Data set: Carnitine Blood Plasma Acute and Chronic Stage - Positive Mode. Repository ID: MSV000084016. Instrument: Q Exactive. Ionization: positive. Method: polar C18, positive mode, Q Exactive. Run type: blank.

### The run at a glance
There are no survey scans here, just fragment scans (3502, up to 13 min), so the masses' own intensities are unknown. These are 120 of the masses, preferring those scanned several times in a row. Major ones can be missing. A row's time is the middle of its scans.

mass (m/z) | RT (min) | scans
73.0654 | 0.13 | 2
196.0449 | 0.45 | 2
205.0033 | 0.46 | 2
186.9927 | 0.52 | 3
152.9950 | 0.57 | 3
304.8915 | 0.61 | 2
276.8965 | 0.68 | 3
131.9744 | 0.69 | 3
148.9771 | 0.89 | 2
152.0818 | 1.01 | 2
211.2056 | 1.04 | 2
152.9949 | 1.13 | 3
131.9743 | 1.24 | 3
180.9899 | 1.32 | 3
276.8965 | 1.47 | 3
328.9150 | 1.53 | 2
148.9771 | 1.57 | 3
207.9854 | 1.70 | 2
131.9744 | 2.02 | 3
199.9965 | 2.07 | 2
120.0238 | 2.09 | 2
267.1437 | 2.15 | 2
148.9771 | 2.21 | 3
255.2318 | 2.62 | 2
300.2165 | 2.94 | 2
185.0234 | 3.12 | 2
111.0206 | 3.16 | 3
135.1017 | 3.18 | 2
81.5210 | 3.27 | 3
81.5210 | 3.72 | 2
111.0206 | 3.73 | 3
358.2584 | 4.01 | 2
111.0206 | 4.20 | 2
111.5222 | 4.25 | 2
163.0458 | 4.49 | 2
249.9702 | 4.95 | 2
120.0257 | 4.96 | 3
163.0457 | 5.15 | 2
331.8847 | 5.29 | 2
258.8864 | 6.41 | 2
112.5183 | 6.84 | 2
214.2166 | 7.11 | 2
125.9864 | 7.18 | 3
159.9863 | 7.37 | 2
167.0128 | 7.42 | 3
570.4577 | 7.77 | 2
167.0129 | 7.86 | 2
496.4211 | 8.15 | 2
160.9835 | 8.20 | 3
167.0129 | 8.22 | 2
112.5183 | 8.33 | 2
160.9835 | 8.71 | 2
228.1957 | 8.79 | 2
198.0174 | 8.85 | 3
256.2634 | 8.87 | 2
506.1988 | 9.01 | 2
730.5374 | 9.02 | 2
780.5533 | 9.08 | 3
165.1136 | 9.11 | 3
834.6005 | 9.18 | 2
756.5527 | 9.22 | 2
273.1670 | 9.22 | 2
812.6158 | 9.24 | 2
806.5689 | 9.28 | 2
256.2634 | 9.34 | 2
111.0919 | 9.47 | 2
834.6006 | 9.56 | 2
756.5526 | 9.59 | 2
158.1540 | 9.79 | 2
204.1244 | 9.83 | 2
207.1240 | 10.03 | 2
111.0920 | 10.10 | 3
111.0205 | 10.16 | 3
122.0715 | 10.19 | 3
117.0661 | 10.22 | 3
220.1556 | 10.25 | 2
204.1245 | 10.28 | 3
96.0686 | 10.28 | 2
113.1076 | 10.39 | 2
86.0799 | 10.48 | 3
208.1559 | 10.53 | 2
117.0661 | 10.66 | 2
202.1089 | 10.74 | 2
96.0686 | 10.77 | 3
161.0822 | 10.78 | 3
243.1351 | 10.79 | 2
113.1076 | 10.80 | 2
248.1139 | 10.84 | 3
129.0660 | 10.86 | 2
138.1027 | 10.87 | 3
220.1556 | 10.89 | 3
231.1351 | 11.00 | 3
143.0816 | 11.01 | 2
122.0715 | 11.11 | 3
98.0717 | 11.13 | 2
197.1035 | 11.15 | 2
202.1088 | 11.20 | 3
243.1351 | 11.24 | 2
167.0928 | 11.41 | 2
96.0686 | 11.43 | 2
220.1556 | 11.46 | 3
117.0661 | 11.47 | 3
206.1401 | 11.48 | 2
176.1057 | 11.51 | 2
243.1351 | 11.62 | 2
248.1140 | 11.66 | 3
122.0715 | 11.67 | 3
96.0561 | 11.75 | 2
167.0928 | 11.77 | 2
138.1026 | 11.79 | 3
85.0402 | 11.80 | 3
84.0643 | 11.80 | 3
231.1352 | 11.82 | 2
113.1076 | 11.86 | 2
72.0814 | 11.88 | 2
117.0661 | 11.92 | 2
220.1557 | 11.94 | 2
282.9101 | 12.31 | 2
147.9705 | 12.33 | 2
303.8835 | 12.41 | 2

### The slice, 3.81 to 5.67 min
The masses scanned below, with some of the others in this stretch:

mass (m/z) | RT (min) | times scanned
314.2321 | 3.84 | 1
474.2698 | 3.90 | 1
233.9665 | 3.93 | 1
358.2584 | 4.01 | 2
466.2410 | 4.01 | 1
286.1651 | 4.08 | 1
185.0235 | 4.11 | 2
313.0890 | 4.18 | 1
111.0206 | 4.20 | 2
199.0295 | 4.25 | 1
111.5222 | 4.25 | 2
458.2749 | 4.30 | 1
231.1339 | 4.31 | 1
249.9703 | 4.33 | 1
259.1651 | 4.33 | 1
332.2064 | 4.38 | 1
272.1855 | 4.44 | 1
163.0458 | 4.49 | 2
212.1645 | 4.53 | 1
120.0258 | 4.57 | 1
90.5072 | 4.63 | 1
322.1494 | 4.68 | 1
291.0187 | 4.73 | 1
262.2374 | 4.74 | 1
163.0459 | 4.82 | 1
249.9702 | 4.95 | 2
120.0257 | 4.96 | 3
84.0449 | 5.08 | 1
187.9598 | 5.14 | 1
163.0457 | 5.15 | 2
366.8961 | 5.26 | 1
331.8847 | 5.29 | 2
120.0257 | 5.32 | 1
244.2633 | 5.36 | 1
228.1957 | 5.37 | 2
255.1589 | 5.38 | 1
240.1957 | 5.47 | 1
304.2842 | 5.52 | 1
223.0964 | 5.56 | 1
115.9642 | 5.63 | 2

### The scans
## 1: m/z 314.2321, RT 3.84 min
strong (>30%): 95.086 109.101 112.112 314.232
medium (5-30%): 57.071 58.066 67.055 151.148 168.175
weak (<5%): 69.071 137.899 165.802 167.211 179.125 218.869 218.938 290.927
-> The ion is C17H32NO4+. Estimated probability 0.91.

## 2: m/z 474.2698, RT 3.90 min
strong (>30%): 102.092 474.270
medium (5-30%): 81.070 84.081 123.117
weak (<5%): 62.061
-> By mass alone: 123.117 C9H15+, 102.092 C5H12NO+, 84.081 C5H10N+, 81.070 C6H9+. Candidate ion formulas, none certain: C23H40NO9+, score 0.79. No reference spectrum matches.

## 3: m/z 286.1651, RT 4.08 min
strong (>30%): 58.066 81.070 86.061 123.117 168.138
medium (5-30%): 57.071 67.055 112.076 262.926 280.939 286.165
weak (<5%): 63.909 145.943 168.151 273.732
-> Fragment formulas: 123.117 C9H15+, 86.061 C4H8NO+. Likely formula C14H23NO5 ([M+H]+, ion C14H24NO5+). Estimated probability 0.94.
Ranked candidates for C14H23NO5 [M+H]+: CC1(C)CC(OC(=O)CCC(=O)O)CC(C)(C)N1C=O (in silico) 21%; other 79%

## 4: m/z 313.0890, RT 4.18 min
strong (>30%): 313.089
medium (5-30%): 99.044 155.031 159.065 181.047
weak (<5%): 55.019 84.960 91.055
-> Peaks explained: 159.065 C7H11O4+, 99.044 C5H7O2+. Likely formula C12H18O8 ([M+Na]+, ion C12H18NaO8+). Estimated probability 0.99.
Ranked candidates for C12H18O8 [M+Na]+: COC(=O)CCC(=O)OCCOC(=O)CCC(=O)OC 17%; 2-(2-acetyloxypropanoyloxy)ethyl 2-acetyloxypropanoate, CC(=O)OC(C)C(=O)OCCOC(=O)C(C)OC(C)=O 11%; 2,3-diacetyloxypropyl 2-acetyloxypropanoate, CC(=O)OCC(COC(=O)C(C)OC(C)=O)OC(C)=O 10%; 2-(3-acetyloxypropanoyloxy)ethyl 3-acetyloxypropanoate, CC(=O)OCCC(=O)OCCOC(=O)CCOC(C)=O 9%; other 53%

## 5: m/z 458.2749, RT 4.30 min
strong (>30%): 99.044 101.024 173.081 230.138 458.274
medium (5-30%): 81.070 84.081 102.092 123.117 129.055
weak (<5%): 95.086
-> Fragments: 230.138 C11H20NO4+, 173.081 C8H13O4+, 123.117 C9H15+, 101.024 C4H5O3+, 99.044 C5H7O2+, 81.070 C6H9+. Likely formula C23H39NO8 ([M+H]+, ion C23H40NO8+). Estimated probability 0.91. Likely class: Carboxylic acids and derivatives.
Ranked candidates for C23H39NO8 [M+H]+: CCOC(=O)CCC(=O)OCCN1C(C)(C)CC(OC(=O)CCC(=O)OCC)CC1(C)C (in silico) 22%; other 78%

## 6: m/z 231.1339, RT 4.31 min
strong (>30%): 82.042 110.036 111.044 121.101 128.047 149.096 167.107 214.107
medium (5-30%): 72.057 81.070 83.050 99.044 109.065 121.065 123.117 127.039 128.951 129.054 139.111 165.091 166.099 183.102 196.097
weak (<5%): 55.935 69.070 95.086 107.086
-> Fragment formulas: 214.107 C10H16NO4+, 121.101 C9H13+, 111.044 C6H7O2+. Likely formula C10H15NO4 ([M+NH4]+, ion C10H19N2O4+). Estimated probability 0.95.

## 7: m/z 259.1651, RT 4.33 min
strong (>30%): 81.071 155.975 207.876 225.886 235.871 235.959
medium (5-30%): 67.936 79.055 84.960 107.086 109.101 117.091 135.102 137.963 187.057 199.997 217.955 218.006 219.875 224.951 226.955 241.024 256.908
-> By mass alone: 135.102 C6H15O3+, 117.091 C6H13O2+, 107.086 C8H11+, 81.071 C6H9+, 79.055 C6H7+. No formula scored well. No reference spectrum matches.

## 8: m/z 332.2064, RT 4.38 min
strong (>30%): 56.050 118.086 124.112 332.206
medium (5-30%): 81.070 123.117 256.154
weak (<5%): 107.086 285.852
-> Assigned ions: 124.112 C8H14N+, 118.086 C5H12NO2+. Likely formula C16H29NO6 ([M+H]+, ion C16H30NO6+). Estimated probability 0.84.

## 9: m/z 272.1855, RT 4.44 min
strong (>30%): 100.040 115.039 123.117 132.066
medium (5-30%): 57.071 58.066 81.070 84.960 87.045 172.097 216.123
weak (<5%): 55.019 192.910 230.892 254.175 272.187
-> Likely formula C14H25NO4 ([M+H]+, ion C14H26NO4+). Estimated probability 0.98. Likely class: Fatty Acyls.
Ranked candidates for C14H25NO4 [M+H]+: COC(=O)CCC(=O)N1C(C)(C)CC(O)CC1(C)C (in silico) 18%; COC(=O)CCC(=O)OC1CC(C)(C)NC(C)(C)C1 3%; other 79%

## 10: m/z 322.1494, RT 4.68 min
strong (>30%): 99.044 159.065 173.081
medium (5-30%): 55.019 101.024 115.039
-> Formula only (level 4): ion C13H24NO8+; adduct uncertain.

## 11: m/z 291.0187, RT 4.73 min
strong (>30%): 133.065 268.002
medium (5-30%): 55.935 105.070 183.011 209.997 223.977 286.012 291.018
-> Probably not a sample metabolite as such: iron adduct ion, FeC13H12N2ONa+. Estimated probability 0.62.

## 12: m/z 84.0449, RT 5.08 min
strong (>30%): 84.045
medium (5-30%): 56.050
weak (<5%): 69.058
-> Precursor loses CO to 56.050. Likely formula C4H5NO ([M+H]+, ion C4H6NO+). Estimated probability 0.80.

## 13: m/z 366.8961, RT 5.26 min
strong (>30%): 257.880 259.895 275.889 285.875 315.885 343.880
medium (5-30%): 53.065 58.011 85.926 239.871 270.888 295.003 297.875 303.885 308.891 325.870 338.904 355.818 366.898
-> Likely inorganic or metal-containing ion. Estimated probability 0.80.

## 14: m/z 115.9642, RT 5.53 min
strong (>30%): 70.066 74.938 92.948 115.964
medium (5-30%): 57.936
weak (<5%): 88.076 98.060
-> Probably not a sample metabolite as such: nickel adduct ion, NiC2H4NO+. Estimated probability 0.82.

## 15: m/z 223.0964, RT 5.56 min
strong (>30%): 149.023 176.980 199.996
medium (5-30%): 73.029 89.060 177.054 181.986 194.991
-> Assigned product ions: 177.054 C10H9O3+, 149.023 C8H5O3+. C12H14O4, seen as [M+H]+; assigned to Diethyl phthalate, CCOC(=O)c1ccccc1C(=O)OCC. Estimated probability 0.96. Likely class: Benzene and substituted derivatives.
Ranked candidates for C12H14O4 [M+H]+: Diethyl phthalate, CCOC(=O)c1ccccc1C(=O)OCC 96%; other 4%

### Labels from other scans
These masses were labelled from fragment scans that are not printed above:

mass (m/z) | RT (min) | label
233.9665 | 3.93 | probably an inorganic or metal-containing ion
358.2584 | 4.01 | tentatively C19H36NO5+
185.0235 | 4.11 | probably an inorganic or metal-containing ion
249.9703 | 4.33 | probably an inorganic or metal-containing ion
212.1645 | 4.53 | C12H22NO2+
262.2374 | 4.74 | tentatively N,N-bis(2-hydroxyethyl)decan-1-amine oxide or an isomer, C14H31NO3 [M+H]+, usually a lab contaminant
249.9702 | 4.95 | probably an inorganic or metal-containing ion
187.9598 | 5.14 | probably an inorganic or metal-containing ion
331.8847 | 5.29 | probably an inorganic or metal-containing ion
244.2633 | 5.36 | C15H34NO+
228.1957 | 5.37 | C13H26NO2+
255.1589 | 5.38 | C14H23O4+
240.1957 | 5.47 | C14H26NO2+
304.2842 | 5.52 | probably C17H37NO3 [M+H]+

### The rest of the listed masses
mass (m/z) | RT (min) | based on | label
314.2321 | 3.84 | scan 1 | C17H32NO4+
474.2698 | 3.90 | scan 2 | no label
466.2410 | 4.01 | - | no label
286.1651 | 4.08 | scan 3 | probably C14H23NO5 [M+H]+
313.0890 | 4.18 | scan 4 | probably C12H18O8 [M+Na]+
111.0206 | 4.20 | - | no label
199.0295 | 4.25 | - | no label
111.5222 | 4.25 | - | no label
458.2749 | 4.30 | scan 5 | probably C23H39NO8 [M+H]+
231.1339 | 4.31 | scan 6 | probably C10H15NO4 [M+NH4]+
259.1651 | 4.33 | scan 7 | no label
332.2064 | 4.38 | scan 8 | probably C16H29NO6 [M+H]+
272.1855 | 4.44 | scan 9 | probably C14H25NO4 [M+H]+
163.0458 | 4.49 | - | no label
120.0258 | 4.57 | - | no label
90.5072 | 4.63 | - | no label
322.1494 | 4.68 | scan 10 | C13H24NO8+
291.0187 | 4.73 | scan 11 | probably an iron adduct ion
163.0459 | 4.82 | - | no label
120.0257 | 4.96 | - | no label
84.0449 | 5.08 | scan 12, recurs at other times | probably C4H5NO [M+H]+ (perhaps background, or a peak's tail)
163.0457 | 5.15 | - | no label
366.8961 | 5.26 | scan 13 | probably an inorganic or metal-containing ion
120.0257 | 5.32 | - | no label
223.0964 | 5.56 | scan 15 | Diethyl phthalate, C12H14O4 [M+H]+, usually a lab contaminant
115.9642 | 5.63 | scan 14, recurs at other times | probably a nickel adduct ion (perhaps background, or a peak's tail)